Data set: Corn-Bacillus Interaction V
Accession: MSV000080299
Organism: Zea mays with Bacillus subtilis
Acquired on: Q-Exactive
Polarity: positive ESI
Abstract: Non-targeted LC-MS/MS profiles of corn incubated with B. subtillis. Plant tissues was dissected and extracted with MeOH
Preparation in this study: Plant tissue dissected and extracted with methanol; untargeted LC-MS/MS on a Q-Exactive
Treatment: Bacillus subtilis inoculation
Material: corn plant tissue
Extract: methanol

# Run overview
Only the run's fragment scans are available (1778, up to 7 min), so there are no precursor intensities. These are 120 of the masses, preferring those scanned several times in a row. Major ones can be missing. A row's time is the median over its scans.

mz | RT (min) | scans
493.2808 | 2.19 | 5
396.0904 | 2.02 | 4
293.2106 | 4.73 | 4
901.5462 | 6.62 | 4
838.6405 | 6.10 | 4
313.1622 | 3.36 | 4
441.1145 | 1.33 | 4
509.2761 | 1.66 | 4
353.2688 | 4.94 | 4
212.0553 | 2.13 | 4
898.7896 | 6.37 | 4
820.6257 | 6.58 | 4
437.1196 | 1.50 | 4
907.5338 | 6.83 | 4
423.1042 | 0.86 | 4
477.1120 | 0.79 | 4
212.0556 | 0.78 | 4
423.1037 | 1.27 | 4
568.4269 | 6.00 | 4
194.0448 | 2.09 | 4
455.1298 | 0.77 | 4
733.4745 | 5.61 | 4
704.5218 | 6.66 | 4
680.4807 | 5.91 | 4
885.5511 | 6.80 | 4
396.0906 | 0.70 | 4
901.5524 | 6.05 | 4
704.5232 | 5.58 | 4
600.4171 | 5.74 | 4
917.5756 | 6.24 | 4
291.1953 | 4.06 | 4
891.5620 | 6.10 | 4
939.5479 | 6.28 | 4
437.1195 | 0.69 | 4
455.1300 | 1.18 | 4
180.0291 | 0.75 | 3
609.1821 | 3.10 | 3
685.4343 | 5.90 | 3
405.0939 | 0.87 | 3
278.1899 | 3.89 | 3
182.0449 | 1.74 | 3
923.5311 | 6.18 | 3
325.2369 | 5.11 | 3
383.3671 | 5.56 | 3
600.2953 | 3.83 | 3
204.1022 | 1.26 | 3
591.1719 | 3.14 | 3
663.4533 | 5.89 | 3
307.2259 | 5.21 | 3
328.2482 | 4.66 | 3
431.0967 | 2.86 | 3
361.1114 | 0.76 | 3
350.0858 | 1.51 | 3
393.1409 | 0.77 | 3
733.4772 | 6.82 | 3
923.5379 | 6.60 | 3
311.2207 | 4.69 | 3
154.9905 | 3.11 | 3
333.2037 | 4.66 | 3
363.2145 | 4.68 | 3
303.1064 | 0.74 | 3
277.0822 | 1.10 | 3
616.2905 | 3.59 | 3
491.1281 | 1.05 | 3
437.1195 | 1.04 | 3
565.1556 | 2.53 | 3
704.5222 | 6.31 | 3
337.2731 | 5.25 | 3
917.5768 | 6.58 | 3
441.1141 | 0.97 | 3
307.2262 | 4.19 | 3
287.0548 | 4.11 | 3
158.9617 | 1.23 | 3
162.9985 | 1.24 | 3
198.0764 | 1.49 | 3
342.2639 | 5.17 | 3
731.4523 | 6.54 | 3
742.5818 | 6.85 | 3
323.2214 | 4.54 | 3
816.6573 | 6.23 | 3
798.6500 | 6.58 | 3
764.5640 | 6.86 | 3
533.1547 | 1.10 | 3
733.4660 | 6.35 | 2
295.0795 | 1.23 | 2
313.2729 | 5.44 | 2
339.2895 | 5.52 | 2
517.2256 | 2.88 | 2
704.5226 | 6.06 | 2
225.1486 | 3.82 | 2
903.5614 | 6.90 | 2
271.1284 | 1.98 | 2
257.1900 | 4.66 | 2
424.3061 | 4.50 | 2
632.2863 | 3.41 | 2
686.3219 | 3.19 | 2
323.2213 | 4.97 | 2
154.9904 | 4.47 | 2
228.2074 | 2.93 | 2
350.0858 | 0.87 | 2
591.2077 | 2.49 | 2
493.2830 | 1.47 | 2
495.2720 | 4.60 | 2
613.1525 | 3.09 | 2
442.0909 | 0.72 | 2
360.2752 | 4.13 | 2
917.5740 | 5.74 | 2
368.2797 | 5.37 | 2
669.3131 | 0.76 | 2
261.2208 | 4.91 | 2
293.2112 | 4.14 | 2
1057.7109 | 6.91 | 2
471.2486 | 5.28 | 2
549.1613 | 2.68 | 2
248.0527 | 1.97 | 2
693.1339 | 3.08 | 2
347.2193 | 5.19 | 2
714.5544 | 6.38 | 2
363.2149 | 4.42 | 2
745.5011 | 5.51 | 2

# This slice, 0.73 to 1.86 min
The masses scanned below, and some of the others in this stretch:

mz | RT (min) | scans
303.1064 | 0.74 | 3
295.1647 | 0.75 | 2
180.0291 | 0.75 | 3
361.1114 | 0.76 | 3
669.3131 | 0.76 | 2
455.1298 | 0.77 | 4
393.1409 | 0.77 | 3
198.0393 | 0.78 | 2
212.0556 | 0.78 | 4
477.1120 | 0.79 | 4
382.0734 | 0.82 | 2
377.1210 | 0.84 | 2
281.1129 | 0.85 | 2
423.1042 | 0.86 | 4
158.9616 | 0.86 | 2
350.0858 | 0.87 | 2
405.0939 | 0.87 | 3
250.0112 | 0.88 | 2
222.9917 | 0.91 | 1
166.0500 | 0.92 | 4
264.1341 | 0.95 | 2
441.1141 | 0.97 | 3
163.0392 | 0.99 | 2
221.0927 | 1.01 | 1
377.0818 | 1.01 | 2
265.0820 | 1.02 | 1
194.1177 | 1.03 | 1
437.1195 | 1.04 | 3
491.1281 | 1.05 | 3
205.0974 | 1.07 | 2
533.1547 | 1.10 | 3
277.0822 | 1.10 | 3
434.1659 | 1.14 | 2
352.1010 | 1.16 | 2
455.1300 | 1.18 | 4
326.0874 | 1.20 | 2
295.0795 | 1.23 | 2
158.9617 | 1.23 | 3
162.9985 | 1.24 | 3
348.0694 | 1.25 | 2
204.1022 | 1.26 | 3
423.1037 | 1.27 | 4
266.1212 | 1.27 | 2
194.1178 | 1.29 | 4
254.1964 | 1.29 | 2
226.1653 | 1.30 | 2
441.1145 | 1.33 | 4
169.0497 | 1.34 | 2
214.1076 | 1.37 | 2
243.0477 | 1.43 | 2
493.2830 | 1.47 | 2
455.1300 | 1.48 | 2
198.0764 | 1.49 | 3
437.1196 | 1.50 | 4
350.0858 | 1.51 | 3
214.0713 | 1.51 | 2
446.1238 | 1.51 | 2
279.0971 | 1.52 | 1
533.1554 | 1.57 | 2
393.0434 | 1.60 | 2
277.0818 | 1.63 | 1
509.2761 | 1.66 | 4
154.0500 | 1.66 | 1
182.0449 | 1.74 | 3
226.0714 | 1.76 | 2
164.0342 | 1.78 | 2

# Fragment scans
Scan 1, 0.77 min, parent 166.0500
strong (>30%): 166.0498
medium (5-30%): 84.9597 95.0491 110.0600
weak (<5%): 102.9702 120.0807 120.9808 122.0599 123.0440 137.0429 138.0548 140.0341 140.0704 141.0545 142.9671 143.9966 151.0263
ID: Tentative composition C8H8NO3+. Possibly formed in the source. Confidence 0.78.
Fragment ions:
- m/z 95.0491 C6H7O+ (loss of C2HNO2)
- m/z 110.0600 C6H8NO+ (loss of C2O2)
- m/z 122.0599 C7H8NO+ (loss of CO2)
- m/z 123.0440 C7H7O2+ (loss of HNCO)
- m/z 138.0548 C7H8NO2+ (loss of CO)
- m/z 140.0341 C6H6NO3+ (loss of C2H2)
- m/z 151.0263 C7H5NO3+•
- m/z 166.0498 C8H8NO3+ (precursor)

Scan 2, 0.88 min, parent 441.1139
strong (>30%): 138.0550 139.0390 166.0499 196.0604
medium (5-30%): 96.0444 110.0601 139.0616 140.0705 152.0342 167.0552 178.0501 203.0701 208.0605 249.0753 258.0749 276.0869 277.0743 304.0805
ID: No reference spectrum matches. Tentative formulas, best first: C18H21N2O11+ 0.46.

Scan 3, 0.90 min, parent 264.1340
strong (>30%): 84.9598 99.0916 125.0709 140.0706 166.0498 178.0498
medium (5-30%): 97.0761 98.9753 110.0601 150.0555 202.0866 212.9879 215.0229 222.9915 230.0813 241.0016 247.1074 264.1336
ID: C13H18N3O3+; most likely C13H17N3O3 as [M+H]+. No structure assigned. Confidence 0.85.
Fragment ions:
- m/z 97.0761 C5H9N2+ (loss of C8H9NO3)
- m/z 99.0916 C5H11N2+ (loss of C8H7NO3)
- m/z 110.0601 C6H8NO+ (loss of C7H10N2O2)
- m/z 125.0709 C6H9N2O+ (loss of C7H9NO2)
- m/z 140.0706 C7H10NO2+ (loss of C6H8N2O)
- m/z 150.0555 C8H8NO2+ (loss of C5H10N2O)
- m/z 166.0498 C8H8NO3+ (loss of C5H10N2)
- m/z 178.0498 C9H8NO3+ (loss of C4H10N2)
- m/z 202.0866 C12H12NO2+ (loss of CH6N2O)
- m/z 247.1074 C13H15N2O3+ (loss of NH3)
- m/z 264.1336 C13H18N3O3+ (precursor)

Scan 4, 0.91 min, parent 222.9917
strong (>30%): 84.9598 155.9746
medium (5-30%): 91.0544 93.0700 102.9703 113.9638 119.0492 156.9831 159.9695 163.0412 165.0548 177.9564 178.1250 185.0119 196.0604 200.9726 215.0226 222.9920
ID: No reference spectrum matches. No confident formula.

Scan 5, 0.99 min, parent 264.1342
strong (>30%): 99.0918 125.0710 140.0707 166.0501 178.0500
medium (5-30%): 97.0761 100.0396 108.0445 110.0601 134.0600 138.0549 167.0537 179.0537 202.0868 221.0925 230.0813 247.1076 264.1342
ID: C13H18N3O3+; most likely C13H17N3O3 as [M+H]+. No structure assigned. Confidence 0.86.
Fragment ions:
- m/z 97.0761 C5H9N2+ (loss of C8H9NO3)
- m/z 99.0918 C5H11N2+ (loss of C8H7NO3)
- m/z 100.0396 C4H6NO2+ (loss of C9H12N2O)
- m/z 108.0445 C6H6NO+ (loss of C7H12N2O2)
- m/z 110.0601 C6H8NO+ (loss of C7H10N2O2)
- m/z 125.0710 C6H9N2O+ (loss of C7H9NO2)
- m/z 134.0600 C8H8NO+ (loss of C5H10N2O2)
- m/z 138.0549 C7H8NO2+ (loss of C6H10N2O)
- m/z 140.0707 C7H10NO2+ (loss of C6H8N2O)
- m/z 166.0501 C8H8NO3+ (loss of C5H10N2)
- m/z 178.0500 C9H8NO3+ (loss of C4H10N2)
- m/z 202.0868 C12H12NO2+ (loss of CH6N2O)
- m/z 221.0925 C11H13N2O3+ (loss of C2H5N)
- m/z 247.1076 C13H15N2O3+ (loss of NH3)
- m/z 264.1342 C13H18N3O3+ (precursor)

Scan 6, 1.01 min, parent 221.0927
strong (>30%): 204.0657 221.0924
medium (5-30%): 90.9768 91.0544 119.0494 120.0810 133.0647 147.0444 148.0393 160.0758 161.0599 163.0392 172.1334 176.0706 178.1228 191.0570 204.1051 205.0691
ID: Tentative composition C11H13N2O3+. Confidence 0.78.
Fragment ions:
- m/z 91.0544 C7H7+ (loss of C4H6N2O3)
- m/z 119.0494 C8H7O+ (loss of C3H6N2O2)
- m/z 120.0810 C8H10N+ (loss of C3H3NO3)
- m/z 133.0647 C9H9O+ (loss of C2H4N2O2)
- m/z 147.0444 C9H7O2+ (loss of C2H6N2O)
- m/z 148.0393 C8H6NO2+ (loss of C3H7NO)
- m/z 160.0758 C10H10NO+ (loss of CH3NO2)
- m/z 161.0599 C10H9O2+ (loss of CH4N2O)
- m/z 163.0392 C9H7O3+ (loss of C2H6N2)
- m/z 176.0706 C10H10NO2+ (loss of CH3NO)
- m/z 204.0657 C11H10NO3+ (loss of NH3)
- m/z 221.0924 C11H13N2O3+ (precursor)
Candidates for C11H12N2O3 [M+H]+, with the chance of each:
- 0.22 5-hydroxy-l-tryptophan, NC(Cc1c[nH]c2ccc(O)cc12)C(=O)O
- 0.78 none of these

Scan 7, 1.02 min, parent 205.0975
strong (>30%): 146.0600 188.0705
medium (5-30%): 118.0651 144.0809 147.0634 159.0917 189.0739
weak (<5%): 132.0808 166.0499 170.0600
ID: Neutral formula C11H12N2O2 ([M+H]+); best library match Tryptophan, SMILES NC(Cc1c[nH]c2ccccc12)C(=O)O. Alternative with the same formula: O=C(O)CNCc1c[nH]c2ccccc12.
Fragment ions:
- m/z 118.0651 C8H8N+ (loss of C3H5NO2)
- m/z 132.0808 C9H10N+ (loss of C2H3NO2)
- m/z 144.0809 C10H10N+ (loss of CH3NO2)
- m/z 146.0600 C9H8NO+ (loss of C2H5NO)
- m/z 159.0917 C10H11N2+ (loss of CH2O2)
- m/z 170.0600 C11H8NO+ (loss of H2O + NH3)
- m/z 188.0705 C11H10NO2+ (loss of NH3)

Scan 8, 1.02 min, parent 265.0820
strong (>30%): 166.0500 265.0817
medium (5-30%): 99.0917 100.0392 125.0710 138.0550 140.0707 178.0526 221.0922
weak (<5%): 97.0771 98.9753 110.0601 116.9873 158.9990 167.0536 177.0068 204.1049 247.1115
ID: C12H13N2O5+; most likely C12H12N2O5 as [M+H]+. No structure assigned. Confidence 0.75.
Fragment ions:
- m/z 100.0392 C4H6NO2+ (loss of C8H7NO3)
- m/z 110.0601 C6H8NO+ (loss of C6H5NO4)
- m/z 125.0710 C6H9N2O+ (loss of C6H4O4)
- m/z 138.0550 C7H8NO2+ (loss of C5H5NO3)
- m/z 140.0707 C7H10NO2+ (loss of C5H3NO3)
- m/z 166.0500 C8H8NO3+ (loss of C4H5NO2)
- m/z 221.0922 C11H13N2O3+ (loss of CO2)
- m/z 265.0817 C12H13N2O5+ (precursor)

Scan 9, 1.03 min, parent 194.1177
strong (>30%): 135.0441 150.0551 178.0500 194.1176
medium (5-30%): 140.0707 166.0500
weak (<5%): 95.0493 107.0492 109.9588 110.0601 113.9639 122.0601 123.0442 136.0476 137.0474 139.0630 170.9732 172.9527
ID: Ion formula C11H16NO2+; adduct and structure open. Confidence 0.98.
Fragment ions:
- m/z 95.0493 C6H7O+ (loss of C5H9NO)
- m/z 107.0492 C7H7O+ (loss of C4H9NO)
- m/z 110.0601 C6H8NO+ (loss of C5H8O)
- m/z 122.0601 C7H8NO+ (loss of C4H8O)
- m/z 123.0442 C7H7O2+ (loss of C4H9N)
- m/z 135.0441 C8H7O2+ (loss of C3H9N)
- m/z 140.0707 C7H10NO2+ (loss of C4H6)
- m/z 150.0551 C8H8NO2+ (loss of C3H8)
- m/z 194.1176 C11H16NO2+ (precursor)

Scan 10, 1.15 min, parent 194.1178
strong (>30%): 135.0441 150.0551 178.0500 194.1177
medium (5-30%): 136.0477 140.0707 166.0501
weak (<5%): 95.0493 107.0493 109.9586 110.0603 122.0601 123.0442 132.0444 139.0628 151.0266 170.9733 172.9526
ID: Ion formula C11H16NO2+; adduct and structure open. Confidence 0.98.
Fragment ions:
- m/z 95.0493 C6H7O+ (loss of C5H9NO)
- m/z 107.0493 C7H7O+ (loss of C4H9NO)
- m/z 122.0601 C7H8NO+ (loss of C4H8O)
- m/z 123.0442 C7H7O2+ (loss of C4H9N)
- m/z 132.0444 C8H6NO+
- m/z 135.0441 C8H7O2+ (loss of C3H9N)
- m/z 140.0707 C7H10NO2+ (loss of C4H6)
- m/z 150.0551 C8H8NO2+ (loss of C3H8)
- m/z 194.1177 C11H16NO2+ (precursor)

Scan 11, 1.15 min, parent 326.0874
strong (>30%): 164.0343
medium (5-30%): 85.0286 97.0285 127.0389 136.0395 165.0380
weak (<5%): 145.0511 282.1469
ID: C14H16NO8+; most likely C14H15NO8 as [M+H]+. No structure assigned. Confidence 0.94.
Fragment ions:
- m/z 85.0286 C4H5O2+
- m/z 97.0285 C5H5O2+
- m/z 127.0389 C6H7O3+ (loss of C8H9NO5)
- m/z 136.0395 C7H6NO2+ (loss of C7H10O6)
- m/z 164.0343 C8H6NO3+ (loss of C6H10O5)
Candidates, with the chance of each:
- 0.06 DIBOA + O-Hex, O=C1C(OC2OC(CO)C(O)C(O)C2O)Oc2ccccc2N1O as [M+H-H2O]+
- 0.04 O=C1Nc2c(OC3OC(CO)C(O)C(O)C3O)cccc2C1=O as [M+H]+ (in silico)
- 0.03 O=C1Nc2ccc(OC3OC(CO)C(O)C(O)C3O)cc2C1=O as [M+H]+ (in silico)
- 0.87 none of these

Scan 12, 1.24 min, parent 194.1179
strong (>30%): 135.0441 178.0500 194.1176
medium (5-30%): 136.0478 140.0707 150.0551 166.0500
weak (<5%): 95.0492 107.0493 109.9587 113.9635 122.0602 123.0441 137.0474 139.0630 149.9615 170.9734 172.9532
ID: Ion formula C11H16NO2+; adduct and structure open. Confidence 0.98.
Fragment ions:
- m/z 95.0492 C6H7O+ (loss of C5H9NO)
- m/z 107.0493 C7H7O+ (loss of C4H9NO)
- m/z 122.0602 C7H8NO+ (loss of C4H8O)
- m/z 123.0441 C7H7O2+ (loss of C4H9N)
- m/z 135.0441 C8H7O2+ (loss of C3H9N)
- m/z 140.0707 C7H10NO2+ (loss of C4H6)
- m/z 150.0551 C8H8NO2+ (loss of C3H8)
- m/z 194.1176 C11H16NO2+ (precursor)

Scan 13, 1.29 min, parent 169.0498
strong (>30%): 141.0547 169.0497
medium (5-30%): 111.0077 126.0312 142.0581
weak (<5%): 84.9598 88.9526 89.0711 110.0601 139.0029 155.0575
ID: C8H9O4+; most likely C8H8O4 as [M+H]+. No structure assigned. Confidence 0.99.
Fragment ions:
- m/z 111.0077 C5H3O3+ (loss of C3H6O)
- m/z 126.0312 C6H6O3+•
- m/z 141.0547 C7H9O3+ (loss of CO)
- m/z 169.0497 C8H9O4+ (precursor)

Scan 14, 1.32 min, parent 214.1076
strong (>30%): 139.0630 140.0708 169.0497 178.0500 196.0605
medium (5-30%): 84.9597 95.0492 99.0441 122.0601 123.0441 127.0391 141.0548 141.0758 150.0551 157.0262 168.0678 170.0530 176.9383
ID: Ion formula C10H16NO4+; adduct and structure open. Confidence 0.90.
Fragment ions:
- m/z 95.0492 C6H7O+ (loss of C4H9NO3)
- m/z 99.0441 C5H7O2+ (loss of C5H9NO2)
- m/z 122.0601 C7H8NO+ (loss of C3H8O3)
- m/z 123.0441 C7H7O2+ (loss of C3H9NO2)
- m/z 127.0391 C6H7O3+ (loss of C4H9NO)
- m/z 139.0630 C7H9NO2+•
- m/z 140.0708 C7H10NO2+ (loss of C3H6O2)
- m/z 141.0548 C7H9O3+ (loss of C3H7NO)
- m/z 150.0551 C8H8NO2+
- m/z 169.0497 C8H9O4+ (loss of C2H7N)

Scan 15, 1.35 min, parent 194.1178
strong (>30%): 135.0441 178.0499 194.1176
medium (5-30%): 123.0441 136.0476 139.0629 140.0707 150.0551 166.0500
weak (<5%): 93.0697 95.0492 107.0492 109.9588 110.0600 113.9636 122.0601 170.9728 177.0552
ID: Ion formula C11H16NO2+; adduct and structure open. Confidence 0.98.
Fragment ions:
- m/z 95.0492 C6H7O+ (loss of C5H9NO)
- m/z 107.0492 C7H7O+ (loss of C4H9NO)
- m/z 122.0601 C7H8NO+ (loss of C4H8O)
- m/z 123.0441 C7H7O2+ (loss of C4H9N)
- m/z 135.0441 C8H7O2+ (loss of C3H9N)
- m/z 139.0629 C7H9NO2+•
- m/z 140.0707 C7H10NO2+ (loss of C4H6)
- m/z 150.0551 C8H8NO2+ (loss of C3H8)
- m/z 194.1176 C11H16NO2+ (precursor)

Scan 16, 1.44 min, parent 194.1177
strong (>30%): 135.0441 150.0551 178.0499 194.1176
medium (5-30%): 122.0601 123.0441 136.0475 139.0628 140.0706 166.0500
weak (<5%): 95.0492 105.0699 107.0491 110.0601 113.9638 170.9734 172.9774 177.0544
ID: Ion formula C11H16NO2+; adduct and structure open. Confidence 0.98.
Fragment ions:
- m/z 95.0492 C6H7O+ (loss of C5H9NO)
- m/z 105.0699 C8H9+ (loss of C3H7NO2)
- m/z 107.0491 C7H7O+ (loss of C4H9NO)
- m/z 110.0601 C6H8NO+ (loss of C5H8O)
- m/z 122.0601 C7H8NO+ (loss of C4H8O)
- m/z 123.0441 C7H7O2+ (loss of C4H9N)
- m/z 135.0441 C8H7O2+ (loss of C3H9N)
- m/z 139.0628 C7H9NO2+•
- m/z 140.0706 C7H10NO2+ (loss of C4H6)
- m/z 150.0551 C8H8NO2+ (loss of C3H8)
- m/z 194.1176 C11H16NO2+ (precursor)

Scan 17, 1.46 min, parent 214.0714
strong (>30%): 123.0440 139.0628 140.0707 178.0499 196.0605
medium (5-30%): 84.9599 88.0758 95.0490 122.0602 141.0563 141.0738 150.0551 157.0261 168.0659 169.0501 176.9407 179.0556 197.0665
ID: C9H12NO5+; most likely C9H11NO5 as [M+H]+. No structure assigned. Confidence 0.98.
Fragment ions:
- m/z 95.0490 C6H7O+ (loss of C3H5NO4)
- m/z 122.0602 C7H8NO+ (loss of C2H4O4)
- m/z 123.0440 C7H7O2+ (loss of C2H5NO3)
- m/z 139.0628 C7H9NO2+•
- m/z 140.0707 C7H10NO2+ (loss of C2H2O3)
- m/z 150.0551 C8H8NO2+ (loss of CH2O2 + H2O)
- m/z 168.0659 C8H10NO3+ (loss of CH2O2)
- m/z 169.0501 C8H9O4+ (loss of CH3NO)
- m/z 178.0499 C9H8NO3+ (loss of 2 H2O)
- m/z 196.0605 C9H10NO4+ (loss of H2O)

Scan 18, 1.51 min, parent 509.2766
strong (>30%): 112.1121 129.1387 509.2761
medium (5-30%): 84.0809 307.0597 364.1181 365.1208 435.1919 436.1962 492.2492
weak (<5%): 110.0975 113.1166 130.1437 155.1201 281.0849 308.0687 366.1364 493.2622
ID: C28H37N4O5+; most likely C28H36N4O5 as [M+H]+. No structure assigned. Confidence 0.97.
Fragment ions:
- m/z 84.0809 C5H10N+
- m/z 112.1121 C7H14N+
- m/z 129.1387 C7H17N2+
- m/z 307.0597 C18H11O5+
- m/z 364.1181 C21H18NO5+ (loss of C7H19N3)
- m/z 435.1919 C25H27N2O5+ (loss of C3H10N2)
- m/z 492.2492 C28H34N3O5+ (loss of NH3)
- m/z 509.2761 C28H37N4O5+ (precursor)

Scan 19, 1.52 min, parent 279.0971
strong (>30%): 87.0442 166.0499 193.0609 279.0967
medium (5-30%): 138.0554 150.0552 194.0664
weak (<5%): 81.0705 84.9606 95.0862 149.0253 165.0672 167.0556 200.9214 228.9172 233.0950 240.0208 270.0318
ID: Level 4: C13H14N2O5 | [M+H]+.
Fragment ions:
- m/z 87.0442 C4H7O2+ (loss of C9H8N2O3)
- m/z 95.0862 C7H11+ (loss of C6H4N2O5)
- m/z 138.0554 C7H8NO2+ (loss of C6H7NO3)
- m/z 150.0552 C8H8NO2+ (loss of C5H7NO3)
- m/z 166.0499 C8H8NO3+ (loss of C5H7NO2)
- m/z 193.0609 C9H9N2O3+ (loss of C4H6O2)
- m/z 279.0967 C13H15N2O5+ (precursor)

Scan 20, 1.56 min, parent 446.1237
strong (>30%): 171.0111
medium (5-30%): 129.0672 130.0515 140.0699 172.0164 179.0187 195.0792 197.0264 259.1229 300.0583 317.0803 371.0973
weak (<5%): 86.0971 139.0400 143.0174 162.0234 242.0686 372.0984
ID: C17H24N3O9S+; most likely C17H23N3O9S as [M+H]+. No structure assigned. Confidence 0.98.
Fragment ions:
- m/z 86.0971 C5H12N+
- m/z 140.0699 C7H10NO2+
- m/z 171.0111 C7H7O3S+
- m/z 179.0187 C5H7O7+
- m/z 195.0792 C6H15N2O3S+
- m/z 197.0264 C9H9O3S+
- m/z 317.0803 C12H17N2O6S+ (loss of C5H7NO3)
Candidates for C17H23N3O9S [M+H]+, with the chance of each:
- 0.07 COc1cc(O)cc(SCC(NC(=O)CCC(N)C(=O)O)C(=O)NCC(=O)O)c1O
- 0.04 Cc1c(O)cc(O)c(O)c1SCC(NC(=O)CCC(N)C(=O)O)C(=O)NCC(=O)O (in silico)
- 0.04 Cc1cc(O)c(O)c(O)c1SCC(NC(=O)CCC(N)C(=O)O)C(=O)NCC(=O)O (in silico)
- 0.03 Cc1c(SCC(NC(=O)CCC(N)C(=O)O)C(=O)NCC(=O)O)cc(O)c(O)c1O (in silico)
- 0.82 none of these

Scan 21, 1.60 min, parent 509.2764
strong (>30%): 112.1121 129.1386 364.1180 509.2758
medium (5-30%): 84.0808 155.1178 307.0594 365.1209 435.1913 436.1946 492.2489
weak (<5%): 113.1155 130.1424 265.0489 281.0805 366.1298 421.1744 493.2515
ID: C28H37N4O5+; most likely C28H36N4O5 as [M+H]+. No structure assigned. Confidence 0.97.
Fragment ions:
- m/z 84.0808 C5H10N+
- m/z 112.1121 C7H14N+
- m/z 129.1386 C7H17N2+
- m/z 155.1178 C8H15N2O+
- m/z 265.0489 C16H9O4+
- m/z 307.0594 C18H11O5+
- m/z 364.1180 C21H18NO5+ (loss of C7H19N3)
- m/z 435.1913 C25H27N2O5+ (loss of C3H10N2)
- m/z 492.2489 C28H34N3O5+ (loss of NH3)
- m/z 509.2758 C28H37N4O5+ (precursor)

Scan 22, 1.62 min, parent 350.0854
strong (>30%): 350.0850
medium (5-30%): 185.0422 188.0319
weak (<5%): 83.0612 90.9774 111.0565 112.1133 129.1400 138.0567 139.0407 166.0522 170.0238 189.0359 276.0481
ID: C14H17NNaO8+; most likely C14H17NO8 as [M+Na]+. No structure assigned. Confidence 0.97.
Fragment ions:
- m/z 185.0422 C6H10NaO5+ (loss of C8H7NO3)
- m/z 188.0319 C8H7NNaO3+ (loss of C6H10O5)
- m/z 276.0481 C11H11NNaO6+ (loss of C3H6O2)
- m/z 350.0850 C14H17NNaO8+ (precursor)
Candidates for C14H17NO8 [M+Na]+, with the chance of each:
- 0.33 HBOA + O-Hex, O=C1Nc2ccccc2OC1OC1OC(CO)C(O)C(O)C1O
- 0.05 O=C1Oc2ccccc2NC1OC1OC(CO)C(O)C(O)C1O
- 0.62 none of these

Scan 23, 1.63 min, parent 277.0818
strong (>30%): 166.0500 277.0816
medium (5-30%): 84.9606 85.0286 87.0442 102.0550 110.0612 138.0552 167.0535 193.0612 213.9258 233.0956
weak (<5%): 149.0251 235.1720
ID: Best formula C13H12N2O5 as [M+H]+; not identified further.
Fragment ions:
- m/z 85.0286 C4H5O2+ (loss of C9H8N2O3)
- m/z 87.0442 C4H7O2+ (loss of C9H6N2O3)
- m/z 102.0550 C4H8NO2+ (loss of C9H5NO3)
- m/z 138.0552 C7H8NO2+ (loss of C6H5NO3)
- m/z 166.0500 C8H8NO3+ (loss of C5H5NO2)
- m/z 193.0612 C9H9N2O3+ (loss of C4H4O2)
- m/z 277.0816 C13H13N2O5+ (precursor)

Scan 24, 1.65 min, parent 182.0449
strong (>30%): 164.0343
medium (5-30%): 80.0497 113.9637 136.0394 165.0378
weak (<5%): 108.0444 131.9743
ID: [M+H]+ of C8H7NO4. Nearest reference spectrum DIBOA, O=C1C(O)Oc2ccccc2N1O; the fit is partial, so an isomer is as likely.
Fragment ions:
- m/z 80.0497 C5H6N+ (loss of C3H2O4)
- m/z 108.0444 C6H6NO+ (loss of C2H2O3)
- m/z 136.0394 C7H6NO2+ (loss of CH2O2)
- m/z 164.0343 C8H6NO3+ (loss of H2O)

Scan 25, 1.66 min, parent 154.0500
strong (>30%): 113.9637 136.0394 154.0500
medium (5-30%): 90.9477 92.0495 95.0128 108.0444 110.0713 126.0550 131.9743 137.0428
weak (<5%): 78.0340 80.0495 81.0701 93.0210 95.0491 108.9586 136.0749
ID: C7H8NO3+; most likely C7H7NO3 as [M+H]+. No structure assigned. Confidence 0.97.
Fragment ions:
- m/z 92.0495 C6H6N+ (loss of CH2O3)
- m/z 95.0128 C5H3O2+ (loss of C2H5NO)
- m/z 108.0444 C6H6NO+ (loss of CH2O2)
- m/z 126.0550 C6H8NO2+ (loss of CO)
- m/z 136.0394 C7H6NO2+ (loss of H2O)
- m/z 154.0500 C7H8NO3+ (precursor)

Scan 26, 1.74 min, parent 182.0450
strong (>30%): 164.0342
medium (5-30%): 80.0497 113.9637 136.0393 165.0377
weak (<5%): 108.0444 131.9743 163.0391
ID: Level 3: C8H7NO4 | [M+H]+ | DIBOA or isomer | O=C1C(O)Oc2ccccc2N1O.
Fragment ions:
- m/z 80.0497 C5H6N+ (loss of C3H2O4)
- m/z 108.0444 C6H6NO+ (loss of C2H2O3)
- m/z 136.0393 C7H6NO2+ (loss of CH2O2)
- m/z 164.0342 C8H6NO3+ (loss of H2O)

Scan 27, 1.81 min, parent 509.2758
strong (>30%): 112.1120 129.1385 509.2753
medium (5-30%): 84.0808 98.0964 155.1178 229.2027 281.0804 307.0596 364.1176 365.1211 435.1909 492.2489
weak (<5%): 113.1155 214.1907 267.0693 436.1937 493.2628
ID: C28H37N4O5+; most likely C28H36N4O5 as [M+H]+. No structure assigned. Confidence 0.95.
Fragment ions:
- m/z 84.0808 C5H10N+
- m/z 98.0964 C6H12N+
- m/z 112.1120 C7H14N+
- m/z 129.1385 C7H17N2+
- m/z 155.1178 C8H15N2O+
- m/z 214.1907 C11H24N3O+
- m/z 229.2027 C11H25N4O+
- m/z 281.0804 C17H13O4+
- m/z 307.0596 C18H11O5+
- m/z 364.1176 C21H18NO5+ (loss of C7H19N3)
- m/z 435.1909 C25H27N2O5+ (loss of C3H10N2)
- m/z 492.2489 C28H34N3O5+ (loss of NH3)
- m/z 509.2753 C28H37N4O5+ (precursor)

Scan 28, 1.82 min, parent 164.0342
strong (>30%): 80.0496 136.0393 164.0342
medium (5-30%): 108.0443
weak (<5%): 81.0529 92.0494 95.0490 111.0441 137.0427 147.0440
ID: Appears at about the same time as scan 24, and the two masses fit one molecule, C8H7NO4, as [M+H]+ there and [M+H-H2O]+ here. The ion is then C8H6NO3+.
Fragment ions:
- m/z 80.0496 C5H6N+ (loss of C3O3)
- m/z 108.0443 C6H6NO+ (loss of C2O2)
- m/z 136.0393 C7H6NO2+ (loss of CO)
- m/z 164.0342 C8H6NO3+ (precursor)
Candidates for C8H5NO3 [M+H]+, with the chance of each:
- 0.15 O=c1[nH]c2ccccc2oc1=O
- 0.04 O=C1Oc2ccccc2C1=NO (in silico)
- 0.81 none of these

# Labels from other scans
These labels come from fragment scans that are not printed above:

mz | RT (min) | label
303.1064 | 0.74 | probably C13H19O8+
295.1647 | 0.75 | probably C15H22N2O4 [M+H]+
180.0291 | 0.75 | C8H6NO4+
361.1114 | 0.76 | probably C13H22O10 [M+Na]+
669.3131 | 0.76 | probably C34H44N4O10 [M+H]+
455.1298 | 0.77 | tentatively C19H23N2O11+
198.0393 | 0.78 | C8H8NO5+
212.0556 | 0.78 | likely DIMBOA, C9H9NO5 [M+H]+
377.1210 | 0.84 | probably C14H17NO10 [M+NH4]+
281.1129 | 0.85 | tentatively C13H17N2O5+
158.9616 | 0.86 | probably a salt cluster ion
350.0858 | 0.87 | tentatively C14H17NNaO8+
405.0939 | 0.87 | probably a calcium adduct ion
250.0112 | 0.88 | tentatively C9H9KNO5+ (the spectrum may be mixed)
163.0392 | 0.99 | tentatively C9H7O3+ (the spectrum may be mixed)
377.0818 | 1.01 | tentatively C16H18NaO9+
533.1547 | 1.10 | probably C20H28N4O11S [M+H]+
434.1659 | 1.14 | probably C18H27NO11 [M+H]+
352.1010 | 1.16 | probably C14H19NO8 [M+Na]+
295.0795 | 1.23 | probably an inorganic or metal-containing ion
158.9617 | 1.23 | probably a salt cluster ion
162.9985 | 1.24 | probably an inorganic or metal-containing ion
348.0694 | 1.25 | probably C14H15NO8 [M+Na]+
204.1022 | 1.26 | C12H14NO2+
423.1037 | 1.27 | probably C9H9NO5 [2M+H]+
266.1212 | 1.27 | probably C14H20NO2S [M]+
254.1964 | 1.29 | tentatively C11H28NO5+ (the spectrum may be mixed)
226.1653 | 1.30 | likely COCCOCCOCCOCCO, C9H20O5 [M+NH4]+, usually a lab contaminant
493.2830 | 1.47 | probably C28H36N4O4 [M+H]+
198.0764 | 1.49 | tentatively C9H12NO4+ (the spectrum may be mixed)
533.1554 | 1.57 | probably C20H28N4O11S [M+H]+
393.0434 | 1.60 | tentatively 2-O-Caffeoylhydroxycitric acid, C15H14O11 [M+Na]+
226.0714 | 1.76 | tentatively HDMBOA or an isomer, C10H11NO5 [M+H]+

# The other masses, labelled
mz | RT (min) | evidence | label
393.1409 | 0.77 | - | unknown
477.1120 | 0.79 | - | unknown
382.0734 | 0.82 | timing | probably [M+Na]+ of the molecule that gives 377.1210 (C14H17NO10)
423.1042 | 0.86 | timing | probably [2M+H]+ of the molecule that gives 212.0556 (likely DIMBOA)
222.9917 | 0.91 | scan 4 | unknown
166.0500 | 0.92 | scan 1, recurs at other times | tentatively C8H8NO3+ (perhaps background, or a peak's tail)
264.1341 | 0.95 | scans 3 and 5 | probably C13H17N3O3 [M+H]+
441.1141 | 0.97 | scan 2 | unknown
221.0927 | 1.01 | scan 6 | tentatively C11H13N2O3+
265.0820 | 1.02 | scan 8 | probably C12H12N2O5 [M+H]+
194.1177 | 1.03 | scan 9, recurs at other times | C11H16NO2+ (perhaps background, or a peak's tail)
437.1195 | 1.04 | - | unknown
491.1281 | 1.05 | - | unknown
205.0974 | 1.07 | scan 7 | putatively Tryptophan or an isomer, C11H12N2O2 [M+H]+
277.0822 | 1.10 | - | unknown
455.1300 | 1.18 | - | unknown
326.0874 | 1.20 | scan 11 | probably C14H15NO8 [M+H]+
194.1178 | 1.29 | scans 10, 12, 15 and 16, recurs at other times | C11H16NO2+ (perhaps background, or a peak's tail)
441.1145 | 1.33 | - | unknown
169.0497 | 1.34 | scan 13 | probably C8H8O4 [M+H]+
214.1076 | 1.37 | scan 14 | C10H16NO4+
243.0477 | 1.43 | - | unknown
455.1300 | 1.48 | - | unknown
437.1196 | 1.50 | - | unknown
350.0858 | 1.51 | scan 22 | probably C14H17NO8 [M+Na]+
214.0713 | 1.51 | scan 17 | probably C9H11NO5 [M+H]+
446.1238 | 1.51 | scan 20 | probably C17H23N3O9S [M+H]+
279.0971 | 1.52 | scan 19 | probably C13H14N2O5 [M+H]+
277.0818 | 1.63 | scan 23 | probably C13H12N2O5 [M+H]+
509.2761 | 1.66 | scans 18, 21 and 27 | probably C28H36N4O5 [M+H]+
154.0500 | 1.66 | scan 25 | probably C7H7NO3 [M+H]+
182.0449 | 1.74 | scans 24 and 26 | tentatively DIBOA or an isomer, C8H7NO4 [M+H]+
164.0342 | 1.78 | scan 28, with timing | probably [M+H-H2O]+ of the molecule that gives 182.0449 (tentatively DIBOA or an isomer)

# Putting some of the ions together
- At 0.78 min, 2 masses probably come from one molecule, likely DIMBOA (C9H9NO5): 212.0556 [M+H]+ and 423.1042 [2M+H]+.
- At 0.84 min, 2 masses probably come from one molecule, C14H17NO10: 377.1210 [M+NH4]+ and 382.0734 [M+Na]+.
- At 1.74 min, 2 masses probably come from one molecule, tentatively DIBOA or an isomer (C8H7NO4): 182.0449 [M+H]+ and 164.0342 [M+H-H2O]+.